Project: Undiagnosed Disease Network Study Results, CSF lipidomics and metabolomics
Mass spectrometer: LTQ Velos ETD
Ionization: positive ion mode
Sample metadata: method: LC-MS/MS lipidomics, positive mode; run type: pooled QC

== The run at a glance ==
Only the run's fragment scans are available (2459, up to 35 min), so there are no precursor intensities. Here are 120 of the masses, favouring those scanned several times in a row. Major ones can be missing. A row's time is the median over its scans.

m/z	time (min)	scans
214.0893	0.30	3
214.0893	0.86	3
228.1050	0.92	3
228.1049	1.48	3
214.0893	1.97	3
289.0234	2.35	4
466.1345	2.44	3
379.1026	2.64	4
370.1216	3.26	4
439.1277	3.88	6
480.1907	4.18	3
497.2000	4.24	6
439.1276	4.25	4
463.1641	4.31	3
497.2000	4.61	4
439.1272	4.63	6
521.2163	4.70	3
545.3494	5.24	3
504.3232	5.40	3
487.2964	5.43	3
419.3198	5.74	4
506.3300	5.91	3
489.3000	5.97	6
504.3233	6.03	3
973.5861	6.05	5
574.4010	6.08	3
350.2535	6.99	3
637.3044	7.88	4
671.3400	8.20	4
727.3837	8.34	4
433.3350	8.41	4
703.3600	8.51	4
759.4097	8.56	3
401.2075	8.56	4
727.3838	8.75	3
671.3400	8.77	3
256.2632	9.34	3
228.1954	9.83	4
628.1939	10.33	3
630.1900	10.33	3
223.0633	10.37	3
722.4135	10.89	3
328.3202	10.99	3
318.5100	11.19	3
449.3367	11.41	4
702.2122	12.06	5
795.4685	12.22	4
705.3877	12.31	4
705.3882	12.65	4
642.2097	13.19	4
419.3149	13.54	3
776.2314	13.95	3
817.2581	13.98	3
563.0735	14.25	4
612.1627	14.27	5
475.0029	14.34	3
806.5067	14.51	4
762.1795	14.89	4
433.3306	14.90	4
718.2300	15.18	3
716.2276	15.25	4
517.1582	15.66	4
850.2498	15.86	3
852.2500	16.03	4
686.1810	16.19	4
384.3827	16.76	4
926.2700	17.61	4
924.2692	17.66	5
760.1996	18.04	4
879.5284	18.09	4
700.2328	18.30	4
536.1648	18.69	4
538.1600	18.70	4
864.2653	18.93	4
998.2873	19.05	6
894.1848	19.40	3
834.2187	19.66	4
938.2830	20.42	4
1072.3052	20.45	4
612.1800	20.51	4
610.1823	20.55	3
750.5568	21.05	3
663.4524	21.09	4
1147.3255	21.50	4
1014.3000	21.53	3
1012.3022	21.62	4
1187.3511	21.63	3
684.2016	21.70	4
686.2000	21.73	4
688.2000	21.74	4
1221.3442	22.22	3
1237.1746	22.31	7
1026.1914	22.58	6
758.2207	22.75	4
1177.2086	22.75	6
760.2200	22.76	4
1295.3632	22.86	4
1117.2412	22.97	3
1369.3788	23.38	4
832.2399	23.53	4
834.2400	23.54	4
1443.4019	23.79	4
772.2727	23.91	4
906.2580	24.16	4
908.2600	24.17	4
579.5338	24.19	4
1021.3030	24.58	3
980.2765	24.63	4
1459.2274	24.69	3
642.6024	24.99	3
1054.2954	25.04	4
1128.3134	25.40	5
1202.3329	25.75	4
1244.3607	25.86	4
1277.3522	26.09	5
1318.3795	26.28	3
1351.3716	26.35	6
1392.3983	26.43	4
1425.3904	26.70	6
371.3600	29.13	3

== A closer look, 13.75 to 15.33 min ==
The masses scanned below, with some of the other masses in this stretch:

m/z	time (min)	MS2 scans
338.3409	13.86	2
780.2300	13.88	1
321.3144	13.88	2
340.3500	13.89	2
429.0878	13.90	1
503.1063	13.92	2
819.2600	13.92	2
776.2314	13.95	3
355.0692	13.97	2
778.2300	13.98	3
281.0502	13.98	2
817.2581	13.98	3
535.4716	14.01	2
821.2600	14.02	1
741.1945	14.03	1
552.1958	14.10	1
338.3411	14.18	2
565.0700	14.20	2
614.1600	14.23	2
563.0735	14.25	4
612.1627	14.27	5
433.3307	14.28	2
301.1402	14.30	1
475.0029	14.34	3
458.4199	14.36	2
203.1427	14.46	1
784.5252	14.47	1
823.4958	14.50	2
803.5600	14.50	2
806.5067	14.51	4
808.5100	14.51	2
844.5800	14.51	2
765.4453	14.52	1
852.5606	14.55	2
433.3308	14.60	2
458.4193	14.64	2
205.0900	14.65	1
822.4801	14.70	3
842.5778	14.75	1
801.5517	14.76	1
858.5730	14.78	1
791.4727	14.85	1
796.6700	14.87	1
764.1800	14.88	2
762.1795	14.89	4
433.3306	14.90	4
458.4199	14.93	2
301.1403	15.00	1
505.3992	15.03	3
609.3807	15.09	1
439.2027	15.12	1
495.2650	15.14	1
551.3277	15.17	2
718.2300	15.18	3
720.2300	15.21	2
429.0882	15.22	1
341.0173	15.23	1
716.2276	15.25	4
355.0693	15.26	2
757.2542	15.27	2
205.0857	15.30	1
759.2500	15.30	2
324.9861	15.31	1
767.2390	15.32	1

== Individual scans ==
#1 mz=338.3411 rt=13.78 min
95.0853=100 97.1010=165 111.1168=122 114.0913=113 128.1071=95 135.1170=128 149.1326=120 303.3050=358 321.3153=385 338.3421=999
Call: FA 22:1 amide, C22H43NO, [M+H]+ (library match). The chain is known only by its carbons and double bonds.
Peak formulas, by exact mass:
- 97.1010 C7H13+
- 111.1168 C8H15+
- 114.0913 C6H12NO+
- 128.1071 C7H14NO+
- 135.1170 C10H15+
- 149.1326 C11H17+
- 303.3050 C22H39+ loss of H2O + NH3
- 321.3153 C22H41O+ loss of NH3
- 338.3421 C22H44NO+ precursor

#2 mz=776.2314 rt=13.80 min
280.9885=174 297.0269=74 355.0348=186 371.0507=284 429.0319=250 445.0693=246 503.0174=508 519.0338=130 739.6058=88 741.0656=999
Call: Reads as siloxane background ion. This scan alone may not settle the call.

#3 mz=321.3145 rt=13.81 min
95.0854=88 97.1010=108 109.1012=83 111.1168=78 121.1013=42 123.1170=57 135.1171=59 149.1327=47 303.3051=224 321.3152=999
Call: Appears at about the same time as scan 1, and the two masses fit one molecule, C22H43NO, as [M+H]+ there and [M+H-NH3]+ here. The ion is then C22H41O+.
Peak formulas, by exact mass:
- 95.0854 C7H11+
- 97.1010 C7H13+
- 109.1012 C8H13+
- 111.1168 C8H15+
- 121.1013 C9H13+
- 123.1170 C9H15+ loss of C13H26O
- 135.1171 C10H15+ loss of C12H26O
- 149.1327 C11H17+ loss of C11H24O
- 303.3051 C22H39+ loss of H2O
- 321.3152 C22H41O+ precursor

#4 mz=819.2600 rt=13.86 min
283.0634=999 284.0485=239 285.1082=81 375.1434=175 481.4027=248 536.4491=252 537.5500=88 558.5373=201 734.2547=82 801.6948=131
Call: Ion formula probably C44H44NaO14+.
Peak formulas, by exact mass:
- 283.0634 C7H16NaO10+
- 375.1434 C20H23O7+

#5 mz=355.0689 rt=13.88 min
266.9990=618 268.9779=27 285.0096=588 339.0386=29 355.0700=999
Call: Reads as siloxane background ion.

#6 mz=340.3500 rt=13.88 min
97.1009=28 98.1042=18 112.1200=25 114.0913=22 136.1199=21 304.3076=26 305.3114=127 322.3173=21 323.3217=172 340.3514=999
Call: Small ions: 114.0913 C6H12NO+, 97.1009 C7H13+.

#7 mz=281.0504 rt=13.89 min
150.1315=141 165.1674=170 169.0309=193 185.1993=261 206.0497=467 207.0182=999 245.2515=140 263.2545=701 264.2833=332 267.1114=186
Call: No confident match or formula.

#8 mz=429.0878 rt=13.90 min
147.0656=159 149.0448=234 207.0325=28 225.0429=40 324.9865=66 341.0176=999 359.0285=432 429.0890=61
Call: Reads as siloxane background ion.

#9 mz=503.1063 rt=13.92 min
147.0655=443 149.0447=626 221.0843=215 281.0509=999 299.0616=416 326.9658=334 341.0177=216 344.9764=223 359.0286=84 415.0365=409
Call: Small ions: 149.0447 C5H9O5+, 147.0655 C6H11O4+.

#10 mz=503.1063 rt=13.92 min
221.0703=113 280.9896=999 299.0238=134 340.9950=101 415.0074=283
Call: Reads as siloxane background ion. This scan alone may not settle the call.

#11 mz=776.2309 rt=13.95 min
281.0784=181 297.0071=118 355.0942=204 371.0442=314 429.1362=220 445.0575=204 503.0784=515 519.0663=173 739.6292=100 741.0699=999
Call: Reads as siloxane background ion. This scan alone may not settle the call.

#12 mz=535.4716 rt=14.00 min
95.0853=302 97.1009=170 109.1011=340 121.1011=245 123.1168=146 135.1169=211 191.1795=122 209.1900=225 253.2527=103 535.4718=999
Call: Composition C34H63O4+; not identified further. Class: Glycerolipids.
Peak formulas, by exact mass:
- 95.0853 C7H11+
- 97.1009 C7H13+
- 109.1011 C8H13+
- 121.1011 C9H13+
- 123.1168 C9H15+
- 135.1169 C10H15+
- 191.1795 C14H23+
- 209.1900 C14H25O+
- 253.2527 C17H33O+
- 535.4718 C34H63O4+ precursor

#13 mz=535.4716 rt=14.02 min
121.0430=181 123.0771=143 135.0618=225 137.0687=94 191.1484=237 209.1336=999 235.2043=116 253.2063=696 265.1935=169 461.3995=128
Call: Composition C34H63O4+; not identified further. This scan alone may not settle the call.

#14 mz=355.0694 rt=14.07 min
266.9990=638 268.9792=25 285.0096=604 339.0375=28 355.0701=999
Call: Reads as siloxane background ion.

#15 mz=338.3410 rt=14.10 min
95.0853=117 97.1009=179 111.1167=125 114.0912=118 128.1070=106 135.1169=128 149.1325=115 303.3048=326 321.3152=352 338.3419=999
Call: Lipid FA 22:1 amide (C22H43NO, [M+H]+), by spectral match. The chain is known only by its carbons and double bonds.
Peak formulas, by exact mass:
- 97.1009 C7H13+
- 111.1167 C8H15+
- 114.0912 C6H12NO+
- 128.1070 C7H14NO+
- 135.1169 C10H15+
- 149.1325 C11H17+
- 303.3048 C22H39+ loss of H2O + NH3
- 321.3152 C22H41O+ loss of NH3
- 338.3419 C22H44NO+ precursor

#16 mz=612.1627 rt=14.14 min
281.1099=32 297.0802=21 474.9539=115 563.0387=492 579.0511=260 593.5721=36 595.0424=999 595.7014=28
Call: Reads as siloxane background ion. This scan alone may not settle the call.

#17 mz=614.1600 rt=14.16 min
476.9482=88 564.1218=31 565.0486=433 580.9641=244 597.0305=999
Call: Reads as siloxane background ion. This scan alone may not settle the call.

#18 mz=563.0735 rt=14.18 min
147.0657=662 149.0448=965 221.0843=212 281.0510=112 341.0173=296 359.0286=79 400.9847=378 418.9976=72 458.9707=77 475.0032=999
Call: Reads as siloxane background ion.

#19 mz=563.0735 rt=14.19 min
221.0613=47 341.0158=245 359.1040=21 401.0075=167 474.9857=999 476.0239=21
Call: Reads as inorganic or metal-containing ion. This scan alone may not settle the call.

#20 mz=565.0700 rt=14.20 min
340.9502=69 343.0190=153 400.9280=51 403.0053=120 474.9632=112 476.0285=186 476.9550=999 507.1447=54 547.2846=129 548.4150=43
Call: Reads as siloxane background ion. This scan alone may not settle the call.

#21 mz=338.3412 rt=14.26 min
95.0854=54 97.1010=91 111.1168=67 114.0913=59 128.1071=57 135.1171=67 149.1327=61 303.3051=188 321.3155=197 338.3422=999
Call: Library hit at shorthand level: FA 22:1 amide | C22H43NO | [M+H]+.
Peak formulas, by exact mass:
- 97.1010 C7H13+
- 111.1168 C8H15+
- 114.0913 C6H12NO+
- 128.1071 C7H14NO+
- 135.1171 C10H15+
- 149.1327 C11H17+
- 303.3051 C22H39+ loss of H2O + NH3
- 321.3155 C22H41O+ loss of NH3
- 338.3422 C22H44NO+ precursor

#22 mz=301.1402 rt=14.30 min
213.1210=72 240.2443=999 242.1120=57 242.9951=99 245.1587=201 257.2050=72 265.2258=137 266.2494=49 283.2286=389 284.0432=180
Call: Composition C16H22NaO4+; not identified further. This ion alone may not settle the call.

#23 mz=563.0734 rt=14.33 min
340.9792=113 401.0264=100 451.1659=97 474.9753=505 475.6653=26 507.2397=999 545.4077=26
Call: Reads as siloxane background ion. This scan alone may not settle the call.

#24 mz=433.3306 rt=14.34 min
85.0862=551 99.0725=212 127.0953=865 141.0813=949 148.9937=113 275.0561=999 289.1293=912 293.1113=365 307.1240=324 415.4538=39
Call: Ion formula probably C27H45O4+. This scan alone may not settle the call. Much of the strong signal is not assigned to this ion.

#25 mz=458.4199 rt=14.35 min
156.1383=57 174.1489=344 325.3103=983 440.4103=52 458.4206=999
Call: C27H56NO4+; most likely C27H55NO4 as [M+H]+. No structure assigned. Class: Fatty Acyls.
Peak formulas, by exact mass:
- 156.1383 C9H18NO+
- 174.1489 C9H20NO2+
- 325.3103 C21H41O2+ loss of C6H15NO2
- 440.4103 C27H54NO3+ loss of H2O
- 458.4206 C27H56NO4+ precursor

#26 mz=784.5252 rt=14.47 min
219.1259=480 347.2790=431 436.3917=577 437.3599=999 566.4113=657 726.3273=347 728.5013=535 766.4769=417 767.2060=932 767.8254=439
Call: Ion formula probably C48H70N3O6+. This ion alone may not settle the call.

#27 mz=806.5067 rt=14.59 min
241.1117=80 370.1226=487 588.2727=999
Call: Ion formula probably C48H69N3NaO6+. This scan alone may not settle the call.

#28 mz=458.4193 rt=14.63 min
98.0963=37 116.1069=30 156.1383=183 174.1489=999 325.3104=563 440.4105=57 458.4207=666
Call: Composition C27H56NO4+; not identified further.
Peak formulas, by exact mass:
- 156.1383 C9H18NO+
- 174.1489 C9H20NO2+
- 325.3104 C21H41O2+ loss of C6H15NO2
- 440.4105 C27H54NO3+ loss of H2O
- 458.4207 C27H56NO4+ precursor

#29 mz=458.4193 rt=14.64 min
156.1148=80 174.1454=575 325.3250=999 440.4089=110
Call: Composition C27H56NO4+; not identified further. This scan alone may not settle the call. Much of the strong signal is not assigned to this ion.

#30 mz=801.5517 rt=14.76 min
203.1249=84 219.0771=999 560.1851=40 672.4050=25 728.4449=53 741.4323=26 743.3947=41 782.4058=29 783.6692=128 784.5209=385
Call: C48H73N4O6+; most likely C48H69N3O6 as [M+NH4]+. No structure assigned. This ion alone may not settle the call.
Peak formulas, by exact mass:
- 219.0771 C11H11N2O3+

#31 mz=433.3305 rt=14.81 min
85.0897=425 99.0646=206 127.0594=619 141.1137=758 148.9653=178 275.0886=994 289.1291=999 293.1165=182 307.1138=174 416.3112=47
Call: Composition C27H45O4+; not identified further. This scan alone may not settle the call. Much of the strong signal is not assigned to this ion.

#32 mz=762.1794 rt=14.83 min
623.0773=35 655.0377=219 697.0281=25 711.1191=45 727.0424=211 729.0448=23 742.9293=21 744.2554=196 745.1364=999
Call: Reads as siloxane background ion. This scan alone may not settle the call.

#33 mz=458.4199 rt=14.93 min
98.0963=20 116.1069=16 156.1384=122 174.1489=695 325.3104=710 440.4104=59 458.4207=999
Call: C27H56NO4+; most likely C27H55NO4 as [M+H]+. No structure assigned.
Peak formulas, by exact mass:
- 156.1384 C9H18NO+
- 174.1489 C9H20NO2+
- 325.3104 C21H41O2+ loss of C6H15NO2
- 440.4104 C27H54NO3+ loss of H2O
- 458.4207 C27H56NO4+ precursor
Possible structures for C27H55NO4 [M+H]+ (probability):
- 0.10 CCCCCCCCCCCCCCCCCC(=O)OC(C)CN(CC(C)O)CC(C)O (in silico)
- 0.90 none of these

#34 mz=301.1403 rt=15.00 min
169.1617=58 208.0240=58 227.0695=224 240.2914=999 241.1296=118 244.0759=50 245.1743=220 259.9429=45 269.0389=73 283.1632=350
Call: Composition C16H22NaO4+; not identified further. This ion alone may not settle the call.

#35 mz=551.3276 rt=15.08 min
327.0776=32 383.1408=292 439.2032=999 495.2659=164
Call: [M+H]+ of C34H47O4P; best candidate, uncertain: bis(2,4-ditert-butylphenyl) phenyl phosphate, CC(C)(C)c1ccc(OP(=O)(Oc2ccccc2)Oc2ccc(C(C)(C)C)cc2C(C)(C)C)c(C(C)(C)C)c1. Class: Organic phosphoric acids and derivatives.
Peak formulas, by exact mass:
- 383.1408 C22H24O4P+ loss of C12H24
- 439.2032 C26H32O4P+ loss of C8H16
- 495.2659 C30H40O4P+ loss of C4H8
Possible structures for C34H47O4P [M+H]+ (probability):
- 0.55 bis(2,4-ditert-butylphenyl) phenyl phosphate, CC(C)(C)c1ccc(OP(=O)(Oc2ccccc2)Oc2ccc(C(C)(C)C)cc2C(C)(C)C)c(C(C)(C)C)c1
- 0.45 none of these

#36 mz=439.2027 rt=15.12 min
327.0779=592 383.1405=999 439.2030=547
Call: C26H32O4P+; most likely C26H31O4P as [M+H]+. No structure assigned.
Peak formulas, by exact mass:
- 327.0779 C18H16O4P+ loss of C8H16
- 383.1405 C22H24O4P+ loss of C4H8
- 439.2030 C26H32O4P+ precursor

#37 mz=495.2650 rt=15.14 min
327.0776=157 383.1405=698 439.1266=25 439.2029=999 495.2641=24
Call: [M+H]+ of C30H39O4P; best candidate, uncertain: tris(4-tert-butylphenyl) phosphate, CC(C)(C)c1ccc(OP(=O)(Oc2ccc(C(C)(C)C)cc2)Oc2ccc(C(C)(C)C)cc2)cc1.
Peak formulas, by exact mass:
- 327.0776 C18H16O4P+ loss of C12H24
- 383.1405 C22H24O4P+ loss of C8H16
- 439.2029 C26H32O4P+ loss of C4H8
- 495.2641 C30H40O4P+ precursor
Possible structures for C30H39O4P [M+H]+ (probability):
- 0.53 tris(4-tert-butylphenyl) phosphate, CC(C)(C)c1ccc(OP(=O)(Oc2ccc(C(C)(C)C)cc2)Oc2ccc(C(C)(C)C)cc2)cc1
- 0.09 Tris(tert-butylphenyl) phosphate, CC(C)(C)c1ccccc1OP(=O)(Oc1ccccc1C(C)(C)C)Oc1ccccc1C(C)(C)C
- 0.06 tris[4-(2-methylpropyl)phenyl] phosphate, CC(C)Cc1ccc(OP(=O)(Oc2ccc(CC(C)C)cc2)Oc2ccc(CC(C)C)cc2)cc1
- 0.32 none of these

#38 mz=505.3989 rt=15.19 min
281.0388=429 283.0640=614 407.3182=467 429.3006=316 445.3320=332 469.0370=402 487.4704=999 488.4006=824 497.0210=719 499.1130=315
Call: Ion formula probably C30H53N2O4+. This scan alone may not settle the call. Much of the strong signal is not assigned to this ion.

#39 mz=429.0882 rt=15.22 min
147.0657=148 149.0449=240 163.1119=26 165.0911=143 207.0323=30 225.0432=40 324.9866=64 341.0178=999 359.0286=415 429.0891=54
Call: Reads as siloxane background ion.

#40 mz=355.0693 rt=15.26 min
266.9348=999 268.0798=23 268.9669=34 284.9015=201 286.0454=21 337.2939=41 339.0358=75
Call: Reads as inorganic or metal-containing ion.

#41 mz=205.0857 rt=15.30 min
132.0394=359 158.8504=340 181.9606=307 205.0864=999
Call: Ion formula probably C12H13O3+.

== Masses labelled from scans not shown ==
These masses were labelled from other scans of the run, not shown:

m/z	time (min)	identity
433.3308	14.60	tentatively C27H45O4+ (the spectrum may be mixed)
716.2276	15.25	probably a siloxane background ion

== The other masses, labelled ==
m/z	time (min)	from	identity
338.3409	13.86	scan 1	putatively FA 22:1 amide, C22H43NO [M+H]+, usually a lab contaminant
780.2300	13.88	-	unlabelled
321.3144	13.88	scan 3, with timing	probably [M+H-NH3]+ of the molecule that gives 338.3409 (putatively FA 22:1 amide), usually a lab contaminant
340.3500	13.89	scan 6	unlabelled
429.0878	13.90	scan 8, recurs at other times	probably a siloxane background ion (perhaps background, or a peak's tail)
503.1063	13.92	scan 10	probably a siloxane background ion
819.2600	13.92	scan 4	tentatively C44H44NaO14+
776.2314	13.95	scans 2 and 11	probably a siloxane background ion
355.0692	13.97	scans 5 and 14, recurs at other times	probably a siloxane background ion (perhaps background, or a peak's tail)
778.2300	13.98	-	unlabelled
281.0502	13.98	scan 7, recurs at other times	unlabelled (perhaps background, or a peak's tail)
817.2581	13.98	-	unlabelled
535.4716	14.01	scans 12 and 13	C34H63O4+
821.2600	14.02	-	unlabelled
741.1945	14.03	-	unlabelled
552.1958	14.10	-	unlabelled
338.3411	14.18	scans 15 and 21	putatively FA 22:1 amide, C22H43NO [M+H]+, usually a lab contaminant
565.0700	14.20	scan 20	probably a siloxane background ion
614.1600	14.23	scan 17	probably a siloxane background ion
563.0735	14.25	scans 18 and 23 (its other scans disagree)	probably a siloxane background ion
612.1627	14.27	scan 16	probably a siloxane background ion
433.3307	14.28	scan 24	tentatively C27H45O4+ (the spectrum may be mixed)
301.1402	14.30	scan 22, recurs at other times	probably C16H22NaO4+ (perhaps background, or a peak's tail)
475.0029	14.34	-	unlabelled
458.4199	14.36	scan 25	probably C27H55NO4 [M+H]+
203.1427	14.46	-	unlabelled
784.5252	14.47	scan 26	tentatively C48H70N3O6+
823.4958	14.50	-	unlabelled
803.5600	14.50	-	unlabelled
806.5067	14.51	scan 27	tentatively C48H69N3NaO6+
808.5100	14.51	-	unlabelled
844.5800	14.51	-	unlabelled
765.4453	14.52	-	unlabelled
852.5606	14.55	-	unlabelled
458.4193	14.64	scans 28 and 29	C27H56NO4+
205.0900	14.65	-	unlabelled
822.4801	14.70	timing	probably [M+K]+ of the molecule that gives 801.5517 (C48H69N3O6)
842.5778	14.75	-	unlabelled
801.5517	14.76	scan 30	probably C48H69N3O6 [M+NH4]+
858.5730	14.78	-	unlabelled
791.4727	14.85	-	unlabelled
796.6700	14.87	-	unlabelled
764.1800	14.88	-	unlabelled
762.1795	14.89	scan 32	probably a siloxane background ion
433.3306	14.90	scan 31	probably C27H45O4+ (the spectrum may be mixed)
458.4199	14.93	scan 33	probably C27H55NO4 [M+H]+
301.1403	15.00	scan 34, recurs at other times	probably C16H22NaO4+ (perhaps background, or a peak's tail)
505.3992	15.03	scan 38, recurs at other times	tentatively C30H53N2O4+ (the spectrum may be mixed) (perhaps background, or a peak's tail)
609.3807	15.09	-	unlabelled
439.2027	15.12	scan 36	probably C26H31O4P [M+H]+
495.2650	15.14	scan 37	tentatively tris(4-tert-butylphenyl) phosphate, C30H39O4P [M+H]+, usually a lab contaminant
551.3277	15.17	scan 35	tentatively bis(2,4-ditert-butylphenyl) phenyl phosphate, C34H47O4P [M+H]+, usually a lab contaminant
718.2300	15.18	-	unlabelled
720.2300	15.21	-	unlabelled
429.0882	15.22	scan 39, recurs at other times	probably a siloxane background ion (perhaps background, or a peak's tail)
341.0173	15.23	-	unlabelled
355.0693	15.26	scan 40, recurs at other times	probably an inorganic or metal-containing ion (perhaps background, or a peak's tail)
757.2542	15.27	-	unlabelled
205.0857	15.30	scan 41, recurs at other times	tentatively C12H13O3+ (perhaps background, or a peak's tail)
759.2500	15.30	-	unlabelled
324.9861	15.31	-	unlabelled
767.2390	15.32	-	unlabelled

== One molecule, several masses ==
- At 13.86 min, 2 masses probably come from one molecule, putatively FA 22:1 amide (C22H43NO), usually a lab contaminant: 338.3409 [M+H]+ and 321.3144 [M+H-NH3]+.
- At 14.76 min, 2 masses probably come from one molecule, C48H69N3O6: 801.5517 [M+NH4]+ and 822.4801 [M+K]+.